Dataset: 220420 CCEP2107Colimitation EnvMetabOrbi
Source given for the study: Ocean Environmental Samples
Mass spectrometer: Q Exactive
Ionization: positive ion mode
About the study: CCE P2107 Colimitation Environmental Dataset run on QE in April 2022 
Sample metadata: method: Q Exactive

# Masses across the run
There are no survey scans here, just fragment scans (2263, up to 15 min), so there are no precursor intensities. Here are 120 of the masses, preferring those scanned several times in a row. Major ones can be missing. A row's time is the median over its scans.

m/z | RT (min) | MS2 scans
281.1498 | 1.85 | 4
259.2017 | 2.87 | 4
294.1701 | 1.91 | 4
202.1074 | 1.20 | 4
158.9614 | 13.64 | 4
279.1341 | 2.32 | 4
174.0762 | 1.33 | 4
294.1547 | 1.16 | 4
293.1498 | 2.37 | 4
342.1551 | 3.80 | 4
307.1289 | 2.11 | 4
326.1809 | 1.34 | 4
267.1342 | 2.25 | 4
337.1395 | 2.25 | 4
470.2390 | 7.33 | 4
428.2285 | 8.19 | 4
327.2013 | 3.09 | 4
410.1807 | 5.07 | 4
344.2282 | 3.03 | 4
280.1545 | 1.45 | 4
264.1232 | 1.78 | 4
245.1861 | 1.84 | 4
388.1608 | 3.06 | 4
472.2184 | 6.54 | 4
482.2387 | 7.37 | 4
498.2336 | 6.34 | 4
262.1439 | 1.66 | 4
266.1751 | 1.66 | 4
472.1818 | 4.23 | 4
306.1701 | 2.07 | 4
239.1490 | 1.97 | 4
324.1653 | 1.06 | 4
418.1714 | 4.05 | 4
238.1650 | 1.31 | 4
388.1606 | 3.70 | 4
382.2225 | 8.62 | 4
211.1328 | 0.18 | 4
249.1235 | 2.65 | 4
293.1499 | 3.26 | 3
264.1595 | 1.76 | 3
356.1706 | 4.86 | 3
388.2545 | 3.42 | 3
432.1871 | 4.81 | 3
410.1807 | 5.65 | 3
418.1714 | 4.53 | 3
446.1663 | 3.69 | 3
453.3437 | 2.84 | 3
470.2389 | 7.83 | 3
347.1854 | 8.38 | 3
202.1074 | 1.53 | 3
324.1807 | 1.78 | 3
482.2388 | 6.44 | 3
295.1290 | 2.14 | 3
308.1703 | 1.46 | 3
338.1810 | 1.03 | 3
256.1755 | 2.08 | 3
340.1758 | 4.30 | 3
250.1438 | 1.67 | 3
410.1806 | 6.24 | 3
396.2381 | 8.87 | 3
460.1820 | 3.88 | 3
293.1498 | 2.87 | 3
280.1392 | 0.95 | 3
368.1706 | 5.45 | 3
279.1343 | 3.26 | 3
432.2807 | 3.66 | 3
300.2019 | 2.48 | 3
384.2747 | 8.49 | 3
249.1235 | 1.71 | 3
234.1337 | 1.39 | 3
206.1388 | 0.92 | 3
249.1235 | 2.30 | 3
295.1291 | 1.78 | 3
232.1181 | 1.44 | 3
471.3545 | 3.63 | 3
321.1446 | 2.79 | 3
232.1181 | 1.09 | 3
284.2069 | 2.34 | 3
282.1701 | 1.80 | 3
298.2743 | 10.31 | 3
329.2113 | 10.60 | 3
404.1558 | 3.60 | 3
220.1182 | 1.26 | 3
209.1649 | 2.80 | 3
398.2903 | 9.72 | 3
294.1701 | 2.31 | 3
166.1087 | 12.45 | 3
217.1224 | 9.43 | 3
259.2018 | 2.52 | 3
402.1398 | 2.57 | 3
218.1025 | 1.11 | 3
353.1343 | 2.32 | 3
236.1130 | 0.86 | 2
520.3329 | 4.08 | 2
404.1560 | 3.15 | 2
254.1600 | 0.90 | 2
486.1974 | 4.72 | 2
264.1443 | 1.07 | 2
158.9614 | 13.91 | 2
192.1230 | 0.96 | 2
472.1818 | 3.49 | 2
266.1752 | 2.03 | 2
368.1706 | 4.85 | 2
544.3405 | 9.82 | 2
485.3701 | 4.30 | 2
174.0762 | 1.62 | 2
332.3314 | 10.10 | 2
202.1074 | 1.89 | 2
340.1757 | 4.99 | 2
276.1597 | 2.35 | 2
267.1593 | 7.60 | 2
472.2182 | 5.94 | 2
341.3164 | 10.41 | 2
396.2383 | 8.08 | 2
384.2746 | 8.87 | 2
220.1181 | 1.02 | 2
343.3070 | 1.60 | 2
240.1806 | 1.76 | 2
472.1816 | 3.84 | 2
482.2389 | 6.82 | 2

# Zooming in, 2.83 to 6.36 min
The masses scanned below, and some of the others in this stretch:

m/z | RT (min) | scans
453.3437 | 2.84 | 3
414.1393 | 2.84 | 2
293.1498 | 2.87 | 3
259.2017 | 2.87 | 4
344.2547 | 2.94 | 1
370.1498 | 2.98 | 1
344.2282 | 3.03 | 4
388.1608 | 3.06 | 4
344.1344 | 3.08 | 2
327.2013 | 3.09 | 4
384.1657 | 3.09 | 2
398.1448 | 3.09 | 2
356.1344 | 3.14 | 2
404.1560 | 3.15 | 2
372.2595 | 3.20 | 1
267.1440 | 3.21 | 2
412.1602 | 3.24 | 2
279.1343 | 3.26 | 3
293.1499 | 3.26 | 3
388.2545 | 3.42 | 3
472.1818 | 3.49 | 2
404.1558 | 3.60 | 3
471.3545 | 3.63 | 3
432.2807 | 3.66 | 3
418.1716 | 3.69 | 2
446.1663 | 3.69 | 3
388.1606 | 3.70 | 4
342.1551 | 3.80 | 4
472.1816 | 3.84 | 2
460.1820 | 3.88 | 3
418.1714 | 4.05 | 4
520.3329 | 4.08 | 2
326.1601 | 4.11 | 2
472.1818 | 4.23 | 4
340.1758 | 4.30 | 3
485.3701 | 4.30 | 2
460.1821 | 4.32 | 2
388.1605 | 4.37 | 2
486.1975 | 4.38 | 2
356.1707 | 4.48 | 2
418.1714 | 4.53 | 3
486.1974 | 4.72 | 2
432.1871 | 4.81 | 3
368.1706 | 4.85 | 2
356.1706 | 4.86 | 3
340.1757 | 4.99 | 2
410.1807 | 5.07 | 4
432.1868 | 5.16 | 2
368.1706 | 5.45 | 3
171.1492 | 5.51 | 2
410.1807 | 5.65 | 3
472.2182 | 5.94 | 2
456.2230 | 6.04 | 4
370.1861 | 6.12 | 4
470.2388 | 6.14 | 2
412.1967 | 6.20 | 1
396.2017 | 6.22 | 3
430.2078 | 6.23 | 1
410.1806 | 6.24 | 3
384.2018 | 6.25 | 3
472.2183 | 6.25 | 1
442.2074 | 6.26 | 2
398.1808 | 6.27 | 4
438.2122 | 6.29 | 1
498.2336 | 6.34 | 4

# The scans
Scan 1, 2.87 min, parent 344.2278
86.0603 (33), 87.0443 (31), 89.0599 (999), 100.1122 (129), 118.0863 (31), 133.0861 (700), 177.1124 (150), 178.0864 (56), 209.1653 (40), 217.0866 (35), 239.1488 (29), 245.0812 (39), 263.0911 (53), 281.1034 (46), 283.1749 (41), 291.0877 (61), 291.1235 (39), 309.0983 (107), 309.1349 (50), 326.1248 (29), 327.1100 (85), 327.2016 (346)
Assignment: Likely heptaethylene glycol, OCCOCCOCCOCCOCCOCCOCCO or a close isomer (C14H30O8, [M+NH4]+).
Annotated peaks: 327.2016 C14H31O8+ (loss of NH3); 283.1749 C12H27O7+ (loss of C2H7NO); 178.0864 C10H12NO2+; 177.1124 C8H17O4+; 133.0861 C6H13O3+; 89.0599 C4H9O2+
Structure candidates for C14H30O8 [M+NH4]+, most likely first: heptaethylene glycol, OCCOCCOCCOCCOCCOCCOCCO: 0.15; none of these: 0.85

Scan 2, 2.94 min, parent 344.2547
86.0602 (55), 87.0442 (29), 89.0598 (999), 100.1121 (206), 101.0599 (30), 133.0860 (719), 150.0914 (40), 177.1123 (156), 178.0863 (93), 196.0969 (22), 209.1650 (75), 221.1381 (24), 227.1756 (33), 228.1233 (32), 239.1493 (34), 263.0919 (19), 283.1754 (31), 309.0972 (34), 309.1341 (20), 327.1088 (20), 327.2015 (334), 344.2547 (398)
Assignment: Tentative composition C17H34N3O4+. The call may need more than this one scan.
Annotated peaks: 344.2547 C17H34N3O4+ precursor; 209.1650 C12H21N2O+; 178.0863 C10H12NO2+; 150.0914 C9H12NO+; 100.1121 C6H14N+; 86.0602 C4H8NO+

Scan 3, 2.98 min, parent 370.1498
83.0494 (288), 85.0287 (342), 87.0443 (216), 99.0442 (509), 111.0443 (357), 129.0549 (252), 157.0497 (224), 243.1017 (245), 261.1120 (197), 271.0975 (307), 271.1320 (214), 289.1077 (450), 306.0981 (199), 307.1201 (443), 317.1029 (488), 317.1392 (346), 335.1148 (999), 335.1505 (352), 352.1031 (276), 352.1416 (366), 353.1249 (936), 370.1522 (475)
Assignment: Composition C17H24NO8+; not identified further.
Annotated peaks: 370.1522 C17H24NO8+ precursor; 317.1029 C17H17O6+ (loss of 2 H2O + NH3); 306.0981 C15H16NO6+; 289.1077 C16H17O5+; 271.0975 C16H15O4+; 261.1120 C15H17O4+; 243.1017 C15H15O3+; 157.0497 C7H9O4+; 129.0549 C6H9O3+; 111.0443 C6H7O2+; 99.0442 C5H7O2+; 87.0443 C4H7O2+; 85.0287 C4H5O2+; 83.0494 C5H7O+

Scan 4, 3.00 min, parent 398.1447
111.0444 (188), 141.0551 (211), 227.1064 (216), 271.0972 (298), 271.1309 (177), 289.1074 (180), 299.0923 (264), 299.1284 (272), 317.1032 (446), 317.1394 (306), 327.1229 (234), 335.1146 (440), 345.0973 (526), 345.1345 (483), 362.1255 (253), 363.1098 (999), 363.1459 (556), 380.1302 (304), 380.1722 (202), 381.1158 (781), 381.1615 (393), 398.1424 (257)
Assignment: C18H24NO9+; most likely C18H20O9 as [M+NH4]+. No structure assigned.

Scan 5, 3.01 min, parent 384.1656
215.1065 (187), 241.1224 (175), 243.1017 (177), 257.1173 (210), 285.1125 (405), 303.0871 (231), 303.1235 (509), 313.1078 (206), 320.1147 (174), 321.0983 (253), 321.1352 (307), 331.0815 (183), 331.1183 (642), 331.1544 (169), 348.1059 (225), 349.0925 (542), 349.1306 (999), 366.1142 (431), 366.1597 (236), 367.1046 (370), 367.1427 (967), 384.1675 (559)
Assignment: Composition C18H26NO8+; not identified further. This ion alone may not settle the call.

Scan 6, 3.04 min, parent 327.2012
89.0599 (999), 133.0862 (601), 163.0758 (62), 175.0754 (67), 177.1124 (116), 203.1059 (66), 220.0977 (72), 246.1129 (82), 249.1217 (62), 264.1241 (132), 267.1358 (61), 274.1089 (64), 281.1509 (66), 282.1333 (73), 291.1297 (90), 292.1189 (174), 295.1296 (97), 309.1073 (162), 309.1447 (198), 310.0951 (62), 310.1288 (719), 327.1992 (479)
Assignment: Comes out with scan 1, and the two masses fit one molecule, C14H30O8, as [M+NH4]+ there and [M+H]+ here. [M+H]+ of C14H30O8; a weak lead is heptaethylene glycol, OCCOCCOCCOCCOCCOCCOCCO or something close to it.
Annotated peaks: 327.1992 C14H31O8+ precursor; 177.1124 C8H17O4+; 175.0754 C11H11O2+; 163.0758 C10H11O2+; 133.0862 C6H13O3+; 89.0599 C4H9O2+
Structure candidates for C14H30O8 [M+H]+, most likely first: heptaethylene glycol, OCCOCCOCCOCCOCCOCCOCCO: 0.13; none of these: 0.87

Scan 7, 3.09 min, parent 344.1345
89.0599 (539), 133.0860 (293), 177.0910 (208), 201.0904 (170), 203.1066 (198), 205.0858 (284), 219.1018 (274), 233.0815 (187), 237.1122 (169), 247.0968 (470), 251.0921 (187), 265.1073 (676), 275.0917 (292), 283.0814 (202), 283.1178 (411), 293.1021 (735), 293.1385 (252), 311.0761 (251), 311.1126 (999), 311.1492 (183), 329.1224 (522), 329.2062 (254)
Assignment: Tentative composition C15H22NO8+.
Annotated peaks: 283.1178 C14H19O6+ (loss of CH3NO2); 283.0814 C13H15O7+ (loss of C2H7NO); 265.1073 C14H17O5+ (loss of CH5NO3); 251.0921 C13H15O5+ (loss of C2H7NO3); 247.0968 C14H15O4+; 237.1122 C13H17O4+; 233.0815 C13H13O4+; 219.1018 C13H15O3+; 205.0858 C12H13O3+; 203.1066 C13H15O2+; 201.0904 C13H13O2+; 177.0910 C11H13O2+; 133.0860 C6H13O3+; 89.0599 C4H9O2+

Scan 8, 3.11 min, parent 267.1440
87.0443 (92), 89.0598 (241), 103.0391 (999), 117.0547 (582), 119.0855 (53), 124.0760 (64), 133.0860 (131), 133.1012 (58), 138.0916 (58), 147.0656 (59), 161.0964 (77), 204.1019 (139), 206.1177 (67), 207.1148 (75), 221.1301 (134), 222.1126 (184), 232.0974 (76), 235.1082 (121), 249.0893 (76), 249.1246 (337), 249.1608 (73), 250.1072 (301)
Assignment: Low-mass fragments fit 147.0656 C6H11O4+, 138.0916 C8H12NO+, 133.0860 C6H13O3+, 124.0760 C7H10NO+, 117.0547 C5H9O3+, 103.0391 C4H7O3+, 89.0598 C4H9O2+, 87.0443 C4H7O2+. Possible markers: 89.0598 (polyethylene glycol unit).

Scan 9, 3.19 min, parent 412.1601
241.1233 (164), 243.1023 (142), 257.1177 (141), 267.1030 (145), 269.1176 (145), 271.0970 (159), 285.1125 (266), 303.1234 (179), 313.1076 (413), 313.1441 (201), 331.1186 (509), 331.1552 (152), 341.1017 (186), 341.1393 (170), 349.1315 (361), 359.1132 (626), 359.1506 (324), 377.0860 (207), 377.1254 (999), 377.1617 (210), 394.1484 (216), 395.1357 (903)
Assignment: C19H26NO9+; most likely C19H22O9 as [M+NH4]+. No structure assigned.

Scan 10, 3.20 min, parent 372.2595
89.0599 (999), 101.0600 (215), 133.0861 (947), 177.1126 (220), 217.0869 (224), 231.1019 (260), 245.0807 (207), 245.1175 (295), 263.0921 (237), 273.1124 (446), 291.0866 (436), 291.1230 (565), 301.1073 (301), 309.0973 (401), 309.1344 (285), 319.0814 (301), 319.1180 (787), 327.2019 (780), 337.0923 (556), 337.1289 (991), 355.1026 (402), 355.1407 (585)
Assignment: C16H38NO8+; most likely C16H34O8 as [M+NH4]+. No structure assigned. Some main peaks are unassigned, so the spectrum may be mixed.

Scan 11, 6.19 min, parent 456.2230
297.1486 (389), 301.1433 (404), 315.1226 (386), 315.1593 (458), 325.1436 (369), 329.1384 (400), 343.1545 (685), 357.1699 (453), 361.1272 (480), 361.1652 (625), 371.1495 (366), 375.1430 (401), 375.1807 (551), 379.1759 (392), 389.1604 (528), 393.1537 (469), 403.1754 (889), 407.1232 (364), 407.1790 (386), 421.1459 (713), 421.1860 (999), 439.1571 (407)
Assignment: C22H34NO9+; most likely C22H30O9 as [M+NH4]+. No structure assigned.
Annotated peaks: 421.1860 C22H29O8+ (loss of H2O + NH3); 403.1754 C22H27O7+ (loss of 2 H2O + NH3); 393.1537 C20H25O8+; 389.1604 C21H25O7+; 379.1759 C20H27O7+ (loss of C2H7NO2); 375.1807 C21H27O6+; 375.1430 C20H23O7+; 371.1495 C21H23O6+; 361.1652 C20H25O6+; 357.1699 C21H25O5+; 343.1545 C20H23O5+; 329.1384 C19H21O5+; 325.1436 C20H21O4+; 315.1593 C19H23O4+; 297.1486 C19H21O3+

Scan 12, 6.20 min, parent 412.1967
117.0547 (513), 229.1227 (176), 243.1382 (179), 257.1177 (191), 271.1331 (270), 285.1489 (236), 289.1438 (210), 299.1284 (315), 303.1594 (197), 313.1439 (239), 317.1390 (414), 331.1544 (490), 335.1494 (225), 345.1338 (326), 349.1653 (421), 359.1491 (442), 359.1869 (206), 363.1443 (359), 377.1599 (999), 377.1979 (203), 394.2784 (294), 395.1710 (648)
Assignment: C20H30NO8+; most likely C20H26O8 as [M+NH4]+. No structure assigned.
Annotated peaks: 395.1710 C20H27O8+ (loss of NH3); 377.1599 C20H25O7+ (loss of H2O + NH3); 363.1443 C19H23O7+; 359.1491 C20H23O6+ (loss of 2 H2O + NH3); 349.1653 C19H25O6+ (loss of CH5NO2); 345.1338 C19H21O6+; 335.1494 C18H23O6+ (loss of C2H7NO2); 331.1544 C19H23O5+; 317.1390 C18H21O5+; 313.1439 C19H21O4+; 303.1594 C18H23O4+; 299.1284 C18H19O4+; 289.1438 C17H21O4+; 285.1489 C18H21O3+; 271.1331 C17H19O3+; 243.1382 C16H19O2+; 229.1227 C15H17O2+; 117.0547 C5H9O3+

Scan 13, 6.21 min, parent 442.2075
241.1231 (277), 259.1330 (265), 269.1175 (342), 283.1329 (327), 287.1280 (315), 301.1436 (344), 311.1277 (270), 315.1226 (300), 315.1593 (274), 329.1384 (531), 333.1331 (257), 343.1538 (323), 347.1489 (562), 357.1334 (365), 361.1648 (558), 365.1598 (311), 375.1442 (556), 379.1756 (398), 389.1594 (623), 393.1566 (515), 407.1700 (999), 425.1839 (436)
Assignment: C21H32NO9+; most likely C21H28O9 as [M+NH4]+. No structure assigned.
Annotated peaks: 407.1700 C21H27O8+ (loss of H2O + NH3); 389.1594 C21H25O7+ (loss of 2 H2O + NH3); 379.1756 C20H27O7+ (loss of CH5NO2); 375.1442 C20H23O7+; 365.1598 C19H25O7+ (loss of C2H7NO2); 361.1648 C20H25O6+; 357.1334 C20H21O6+; 347.1489 C19H23O6+; 343.1538 C20H23O5+; 333.1331 C18H21O6+; 329.1384 C19H21O5+; 315.1593 C19H23O4+; 315.1226 C18H19O5+; 311.1277 C19H19O4+; 301.1436 C18H21O4+; 283.1329 C18H19O3+; 259.1330 C16H19O3+; 241.1231 C16H17O2+

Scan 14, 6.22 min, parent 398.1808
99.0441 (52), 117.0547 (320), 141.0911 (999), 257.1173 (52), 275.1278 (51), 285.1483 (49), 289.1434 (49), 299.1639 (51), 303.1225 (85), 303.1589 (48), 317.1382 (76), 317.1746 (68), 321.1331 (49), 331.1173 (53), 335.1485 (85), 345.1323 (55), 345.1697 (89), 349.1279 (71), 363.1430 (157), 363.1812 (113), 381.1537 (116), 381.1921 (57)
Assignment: C19H28NO8+; most likely C19H24O8 as [M+NH4]+. No structure assigned.
Annotated peaks: 381.1537 C19H25O8+ (loss of NH3); 349.1279 C18H21O7+; 335.1485 C18H23O6+ (loss of CH5NO2); 331.1173 C18H19O6+; 321.1331 C17H21O6+ (loss of C2H7NO2); 317.1382 C18H21O5+; 303.1589 C18H23O4+ (loss of CH5NO4); 303.1225 C17H19O5+; 289.1434 C17H21O4+; 285.1483 C18H21O3+; 275.1278 C16H19O4+; 257.1173 C16H17O3+; 141.0911 C8H13O2+; 117.0547 C5H9O3+; 99.0441 C5H7O2+

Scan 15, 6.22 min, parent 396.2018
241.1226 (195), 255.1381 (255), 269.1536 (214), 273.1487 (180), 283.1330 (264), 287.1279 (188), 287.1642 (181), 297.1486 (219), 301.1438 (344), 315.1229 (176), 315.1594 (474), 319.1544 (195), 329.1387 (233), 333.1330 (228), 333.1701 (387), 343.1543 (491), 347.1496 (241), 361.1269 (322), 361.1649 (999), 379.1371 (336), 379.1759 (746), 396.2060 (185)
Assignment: C20H30NO7+; most likely C20H26O7 as [M+NH4]+. No structure assigned.
Annotated peaks: 396.2060 C20H30NO7+ precursor; 379.1759 C20H27O7+ (loss of NH3); 361.1649 C20H25O6+ (loss of H2O + NH3); 347.1496 C19H23O6+; 343.1543 C20H23O5+ (loss of 2 H2O + NH3); 333.1701 C19H25O5+ (loss of CH5NO2); 333.1330 C18H21O6+; 329.1387 C19H21O5+; 319.1544 C18H23O5+ (loss of C2H7NO2); 315.1594 C19H23O4+; 315.1229 C18H19O5+; 301.1438 C18H21O4+; 297.1486 C19H21O3+; 287.1642 C18H23O3+; 287.1279 C17H19O4+; 283.1330 C18H19O3+; 273.1487 C17H21O3+; 269.1536 C18H21O2+; 255.1381 C17H19O2+

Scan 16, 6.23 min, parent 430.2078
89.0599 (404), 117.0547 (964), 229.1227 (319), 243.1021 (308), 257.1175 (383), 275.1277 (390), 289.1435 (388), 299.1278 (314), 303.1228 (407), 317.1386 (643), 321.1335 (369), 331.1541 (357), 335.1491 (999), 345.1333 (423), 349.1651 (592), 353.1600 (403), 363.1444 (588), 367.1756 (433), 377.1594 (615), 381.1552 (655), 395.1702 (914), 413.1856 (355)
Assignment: C20H32NO9+; most likely C20H28O9 as [M+NH4]+. No structure assigned.
Annotated peaks: 395.1702 C20H27O8+ (loss of H2O + NH3); 381.1552 C19H25O8+; 377.1594 C20H25O7+ (loss of 2 H2O + NH3); 367.1756 C19H27O7+ (loss of CH5NO2); 363.1444 C19H23O7+; 353.1600 C18H25O7+ (loss of C2H7NO2); 349.1651 C19H25O6+; 345.1333 C19H21O6+; 335.1491 C18H23O6+; 331.1541 C19H23O5+; 321.1335 C17H21O6+; 317.1386 C18H21O5+; 303.1228 C17H19O5+; 299.1278 C18H19O4+; 289.1435 C17H21O4+; 229.1227 C15H17O2+; 117.0547 C5H9O3+; 89.0599 C4H9O2+

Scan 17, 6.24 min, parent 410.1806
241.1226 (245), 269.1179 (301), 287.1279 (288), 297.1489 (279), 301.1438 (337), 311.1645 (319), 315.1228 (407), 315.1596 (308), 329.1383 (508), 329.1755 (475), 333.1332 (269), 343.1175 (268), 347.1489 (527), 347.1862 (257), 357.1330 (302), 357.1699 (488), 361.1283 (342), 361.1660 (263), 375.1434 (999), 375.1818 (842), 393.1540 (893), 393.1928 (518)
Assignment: C20H28NO8+; most likely C20H24O8 as [M+NH4]+. No structure assigned.
Annotated peaks: 393.1540 C20H25O8+ (loss of NH3); 375.1434 C20H23O7+ (loss of H2O + NH3); 361.1283 C19H21O7+; 357.1330 C20H21O6+ (loss of 2 H2O + NH3); 347.1489 C19H23O6+ (loss of CH5NO2); 343.1175 C19H19O6+; 333.1332 C18H21O6+ (loss of C2H7NO2); 329.1383 C19H21O5+; 315.1596 C19H23O4+ (loss of CH5NO4); 315.1228 C18H19O5+; 301.1438 C18H21O4+; 297.1489 C19H21O3+; 287.1279 C17H19O4+; 269.1179 C17H17O3+; 241.1226 C16H17O2+

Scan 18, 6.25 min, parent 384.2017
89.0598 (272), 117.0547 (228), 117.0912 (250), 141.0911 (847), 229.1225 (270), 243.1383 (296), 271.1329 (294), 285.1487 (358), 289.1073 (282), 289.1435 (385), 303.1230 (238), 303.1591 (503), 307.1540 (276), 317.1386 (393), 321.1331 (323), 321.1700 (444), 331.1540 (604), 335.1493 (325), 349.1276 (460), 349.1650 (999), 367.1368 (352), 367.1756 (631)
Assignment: C19H30NO7+; most likely C19H26O7 as [M+NH4]+. No structure assigned.
Annotated peaks: 367.1756 C19H27O7+ (loss of NH3); 349.1650 C19H25O6+ (loss of H2O + NH3); 335.1493 C18H23O6+; 331.1540 C19H23O5+ (loss of 2 H2O + NH3); 321.1700 C18H25O5+ (loss of CH5NO2); 321.1331 C17H21O6+; 317.1386 C18H21O5+; 307.1540 C17H23O5+ (loss of C2H7NO2); 303.1591 C18H23O4+; 303.1230 C17H19O5+; 289.1435 C17H21O4+; 289.1073 C16H17O5+; 285.1487 C18H21O3+; 271.1329 C17H19O3+; 243.1383 C16H19O2+; 141.0911 C8H13O2+; 117.0912 C6H13O2+; 117.0547 C5H9O3+; 89.0598 C4H9O2+

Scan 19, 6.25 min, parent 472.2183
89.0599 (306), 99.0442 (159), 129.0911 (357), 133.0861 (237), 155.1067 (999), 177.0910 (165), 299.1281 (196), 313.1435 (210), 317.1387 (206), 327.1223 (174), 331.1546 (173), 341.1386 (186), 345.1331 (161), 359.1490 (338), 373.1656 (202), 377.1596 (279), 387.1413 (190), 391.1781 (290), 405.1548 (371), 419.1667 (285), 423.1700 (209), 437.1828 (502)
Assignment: C22H34NO10+; most likely C22H30O10 as [M+NH4]+. No structure assigned.
Annotated peaks: 405.1548 C21H25O8+; 377.1596 C20H25O7+; 373.1656 C21H25O6+; 359.1490 C20H23O6+; 345.1331 C19H21O6+; 341.1386 C20H21O5+; 331.1546 C19H23O5+; 327.1223 C19H19O5+; 313.1435 C19H21O4+; 177.0910 C11H13O2+; 155.1067 C9H15O2+; 133.0861 C6H13O3+; 129.0911 C7H13O2+; 99.0442 C5H7O2+; 89.0599 C4H9O2+

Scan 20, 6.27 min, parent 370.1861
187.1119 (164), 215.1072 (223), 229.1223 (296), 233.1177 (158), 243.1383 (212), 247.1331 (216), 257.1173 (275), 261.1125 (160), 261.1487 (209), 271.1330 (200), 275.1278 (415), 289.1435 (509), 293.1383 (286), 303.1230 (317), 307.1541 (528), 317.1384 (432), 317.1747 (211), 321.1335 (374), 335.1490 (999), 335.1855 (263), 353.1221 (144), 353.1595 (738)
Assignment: C18H28NO7+; most likely C18H24O7 as [M+NH4]+. No structure assigned.
Annotated peaks: 353.1595 C18H25O7+ (loss of NH3); 335.1490 C18H23O6+ (loss of H2O + NH3); 321.1335 C17H21O6+; 317.1384 C18H21O5+ (loss of 2 H2O + NH3); 307.1541 C17H23O5+ (loss of CH5NO2); 303.1230 C17H19O5+; 293.1383 C16H21O5+ (loss of C2H7NO2); 289.1435 C17H21O4+; 275.1278 C16H19O4+; 271.1330 C17H19O3+; 261.1487 C16H21O3+; 261.1125 C15H17O4+; 257.1173 C16H17O3+; 247.1331 C15H19O3+; 243.1383 C16H19O2+; 233.1177 C14H17O3+; 229.1223 C15H17O2+; 187.1119 C13H15O+

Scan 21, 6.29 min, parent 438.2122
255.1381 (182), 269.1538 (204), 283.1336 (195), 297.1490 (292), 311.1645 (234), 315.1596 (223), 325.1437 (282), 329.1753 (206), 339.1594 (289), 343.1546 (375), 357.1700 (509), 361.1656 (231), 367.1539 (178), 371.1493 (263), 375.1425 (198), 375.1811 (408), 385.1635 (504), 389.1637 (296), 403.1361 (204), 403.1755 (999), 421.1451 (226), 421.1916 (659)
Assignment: C22H32NO8+; most likely C22H28O8 as [M+NH4]+. No structure assigned.
Annotated peaks: 403.1755 C22H27O7+ (loss of H2O + NH3); 375.1811 C21H27O6+ (loss of CH5NO2); 371.1493 C21H23O6+; 367.1539 C22H23O5+; 361.1656 C20H25O6+ (loss of C2H7NO2); 357.1700 C21H25O5+; 343.1546 C20H23O5+; 339.1594 C21H23O4+; 329.1753 C20H25O4+; 325.1437 C20H21O4+; 315.1596 C19H23O4+; 311.1645 C20H23O3+; 297.1490 C19H21O3+; 269.1538 C18H21O2+; 255.1381 C17H19O2+

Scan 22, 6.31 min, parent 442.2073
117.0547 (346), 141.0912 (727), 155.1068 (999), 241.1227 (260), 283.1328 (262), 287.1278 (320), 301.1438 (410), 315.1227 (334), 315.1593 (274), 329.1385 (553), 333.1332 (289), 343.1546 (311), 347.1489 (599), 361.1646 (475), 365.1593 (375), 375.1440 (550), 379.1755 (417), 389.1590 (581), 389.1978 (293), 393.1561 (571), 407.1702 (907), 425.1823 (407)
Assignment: C21H32NO9+; most likely C21H28O9 as [M+NH4]+. No structure assigned.
Annotated peaks: 407.1702 C21H27O8+ (loss of H2O + NH3); 389.1590 C21H25O7+ (loss of 2 H2O + NH3); 379.1755 C20H27O7+ (loss of CH5NO2); 375.1440 C20H23O7+; 365.1593 C19H25O7+ (loss of C2H7NO2); 361.1646 C20H25O6+; 347.1489 C19H23O6+; 343.1546 C20H23O5+; 333.1332 C18H21O6+; 329.1385 C19H21O5+; 315.1593 C19H23O4+; 315.1227 C18H19O5+; 301.1438 C18H21O4+; 283.1328 C18H19O3+; 241.1227 C16H17O2+; 155.1068 C9H15O2+; 141.0912 C8H13O2+; 117.0547 C5H9O3+

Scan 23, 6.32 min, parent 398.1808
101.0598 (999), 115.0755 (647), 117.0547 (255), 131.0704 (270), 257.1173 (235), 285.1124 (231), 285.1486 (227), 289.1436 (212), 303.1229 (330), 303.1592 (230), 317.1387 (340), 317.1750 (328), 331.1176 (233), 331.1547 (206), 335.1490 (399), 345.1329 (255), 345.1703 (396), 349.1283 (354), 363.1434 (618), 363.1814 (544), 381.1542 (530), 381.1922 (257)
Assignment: C19H28NO8+; most likely C19H24O8 as [M+NH4]+. No structure assigned.
Annotated peaks: 381.1542 C19H25O8+ (loss of NH3); 363.1434 C19H23O7+ (loss of H2O + NH3); 349.1283 C18H21O7+; 345.1329 C19H21O6+ (loss of 2 H2O + NH3); 335.1490 C18H23O6+ (loss of CH5NO2); 331.1176 C18H19O6+; 317.1387 C18H21O5+; 303.1592 C18H23O4+ (loss of CH5NO4); 303.1229 C17H19O5+; 289.1436 C17H21O4+; 285.1486 C18H21O3+; 285.1124 C17H17O4+; 257.1173 C16H17O3+; 131.0704 C6H11O3+; 117.0547 C5H9O3+; 115.0755 C6H11O2+; 101.0598 C5H9O2+
Structure candidates for C19H24O8 [M+NH4]+, most likely first: CC(CO)C1OC(=O)C=C2C3(C)C(O)CC(O)C4(C)C(=O)OC(C43)C3OC213: 0.05; Cedronolactone E, CC1C(O)C2=C3C(C)(CC4OC(=O)C(O)C1C34CO)C1OC(=O)CC1(C)O2: 0.04; COC(=O)C(C)C1OC(=O)C=C2C1C(O)C1OC(=O)C3CCC(O)C2(C)C31 (in silico): 0.04; none of these: 0.87

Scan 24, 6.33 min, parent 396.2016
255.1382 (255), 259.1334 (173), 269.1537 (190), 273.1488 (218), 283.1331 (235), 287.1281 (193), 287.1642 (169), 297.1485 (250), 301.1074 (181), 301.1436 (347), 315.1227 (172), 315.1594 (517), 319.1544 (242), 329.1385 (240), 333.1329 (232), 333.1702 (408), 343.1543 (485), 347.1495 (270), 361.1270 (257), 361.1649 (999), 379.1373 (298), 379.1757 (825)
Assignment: C20H30NO7+; most likely C20H26O7 as [M+NH4]+. No structure assigned.
Annotated peaks: 379.1757 C20H27O7+ (loss of NH3); 361.1649 C20H25O6+ (loss of H2O + NH3); 347.1495 C19H23O6+; 343.1543 C20H23O5+ (loss of 2 H2O + NH3); 333.1702 C19H25O5+ (loss of CH5NO2); 333.1329 C18H21O6+; 329.1385 C19H21O5+; 319.1544 C18H23O5+ (loss of C2H7NO2); 315.1594 C19H23O4+; 315.1227 C18H19O5+; 301.1436 C18H21O4+; 301.1074 C17H17O5+; 297.1485 C19H21O3+; 287.1642 C18H23O3+; 287.1281 C17H19O4+; 283.1331 C18H19O3+; 273.1488 C17H21O3+; 269.1537 C18H21O2+; 259.1334 C16H19O3+; 255.1382 C17H19O2+

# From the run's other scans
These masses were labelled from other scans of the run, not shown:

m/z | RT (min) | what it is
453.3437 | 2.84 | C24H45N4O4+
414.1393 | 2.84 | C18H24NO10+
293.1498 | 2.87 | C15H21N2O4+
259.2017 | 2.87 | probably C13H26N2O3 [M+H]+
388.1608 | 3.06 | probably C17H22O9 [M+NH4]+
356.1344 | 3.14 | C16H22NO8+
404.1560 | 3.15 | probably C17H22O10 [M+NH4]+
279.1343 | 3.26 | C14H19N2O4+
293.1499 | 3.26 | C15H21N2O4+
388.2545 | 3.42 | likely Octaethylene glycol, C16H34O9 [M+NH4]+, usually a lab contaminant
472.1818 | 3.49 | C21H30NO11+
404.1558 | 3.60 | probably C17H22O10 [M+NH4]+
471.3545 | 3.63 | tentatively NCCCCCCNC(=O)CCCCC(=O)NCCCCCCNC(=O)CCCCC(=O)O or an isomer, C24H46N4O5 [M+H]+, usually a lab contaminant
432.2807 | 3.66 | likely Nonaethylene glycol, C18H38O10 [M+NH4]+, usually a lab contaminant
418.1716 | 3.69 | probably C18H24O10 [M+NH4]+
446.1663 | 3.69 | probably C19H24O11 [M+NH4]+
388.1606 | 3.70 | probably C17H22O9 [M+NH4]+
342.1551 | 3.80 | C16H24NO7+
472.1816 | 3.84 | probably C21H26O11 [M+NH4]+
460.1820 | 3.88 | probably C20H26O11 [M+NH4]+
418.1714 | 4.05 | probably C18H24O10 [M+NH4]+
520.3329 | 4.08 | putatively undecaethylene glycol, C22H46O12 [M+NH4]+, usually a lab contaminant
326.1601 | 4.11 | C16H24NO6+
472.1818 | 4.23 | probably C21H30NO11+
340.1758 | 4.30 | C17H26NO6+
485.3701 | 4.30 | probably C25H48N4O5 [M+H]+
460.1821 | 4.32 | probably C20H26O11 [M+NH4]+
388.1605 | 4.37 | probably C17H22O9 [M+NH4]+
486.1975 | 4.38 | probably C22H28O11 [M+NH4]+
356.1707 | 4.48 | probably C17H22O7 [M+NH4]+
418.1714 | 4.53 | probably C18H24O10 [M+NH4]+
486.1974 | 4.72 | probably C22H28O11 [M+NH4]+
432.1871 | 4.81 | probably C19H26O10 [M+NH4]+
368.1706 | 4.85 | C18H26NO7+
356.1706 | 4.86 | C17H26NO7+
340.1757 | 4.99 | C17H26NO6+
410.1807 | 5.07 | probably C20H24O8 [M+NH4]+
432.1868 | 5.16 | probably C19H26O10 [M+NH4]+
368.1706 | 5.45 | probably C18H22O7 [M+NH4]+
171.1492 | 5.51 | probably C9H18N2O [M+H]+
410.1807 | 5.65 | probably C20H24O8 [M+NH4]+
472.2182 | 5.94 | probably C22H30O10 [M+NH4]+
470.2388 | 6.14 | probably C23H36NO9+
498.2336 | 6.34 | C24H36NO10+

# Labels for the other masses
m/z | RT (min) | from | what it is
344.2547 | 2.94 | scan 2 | tentatively C17H34N3O4+
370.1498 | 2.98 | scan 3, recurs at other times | C17H24NO8+ (perhaps background, or a peak's tail)
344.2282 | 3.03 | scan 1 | likely heptaethylene glycol or an isomer, C14H30O8 [M+NH4]+, usually a lab contaminant
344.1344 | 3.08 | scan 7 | tentatively C15H22NO8+
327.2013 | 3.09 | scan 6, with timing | probably [M+H]+ of the molecule that gives 344.2282 (likely heptaethylene glycol or an isomer), usually a lab contaminant
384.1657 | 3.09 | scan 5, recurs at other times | probably C18H26NO8+ (perhaps background, or a peak's tail)
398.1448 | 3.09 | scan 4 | probably C18H20O9 [M+NH4]+
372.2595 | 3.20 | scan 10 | probably C16H34O8 [M+NH4]+ (the spectrum may be mixed)
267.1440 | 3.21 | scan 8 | unassigned
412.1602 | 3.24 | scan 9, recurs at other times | probably C19H22O9 [M+NH4]+ (perhaps background, or a peak's tail)
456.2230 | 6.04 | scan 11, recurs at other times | probably C22H30O9 [M+NH4]+ (perhaps background, or a peak's tail)
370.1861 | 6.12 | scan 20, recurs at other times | probably C18H24O7 [M+NH4]+ (perhaps background, or a peak's tail)
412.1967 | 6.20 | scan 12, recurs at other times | probably C20H26O8 [M+NH4]+ (perhaps background, or a peak's tail)
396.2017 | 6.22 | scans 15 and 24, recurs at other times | probably C20H26O7 [M+NH4]+ (perhaps background, or a peak's tail)
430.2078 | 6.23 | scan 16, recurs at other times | probably C20H28O9 [M+NH4]+ (perhaps background, or a peak's tail)
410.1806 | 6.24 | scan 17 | probably C20H24O8 [M+NH4]+
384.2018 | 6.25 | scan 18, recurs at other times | probably C19H26O7 [M+NH4]+ (perhaps background, or a peak's tail)
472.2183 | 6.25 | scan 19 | probably C22H30O10 [M+NH4]+
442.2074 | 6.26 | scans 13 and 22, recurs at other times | probably C21H28O9 [M+NH4]+ (perhaps background, or a peak's tail)
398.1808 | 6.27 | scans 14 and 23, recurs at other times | probably C19H24O8 [M+NH4]+ (perhaps background, or a peak's tail)
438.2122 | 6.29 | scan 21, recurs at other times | probably C22H28O8 [M+NH4]+ (perhaps background, or a peak's tail)

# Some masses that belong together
- At 3.03 min, 2 masses probably come from one molecule, likely heptaethylene glycol or an isomer (C14H30O8), usually a lab contaminant: 344.2282 [M+NH4]+ and 327.2013 [M+H]+.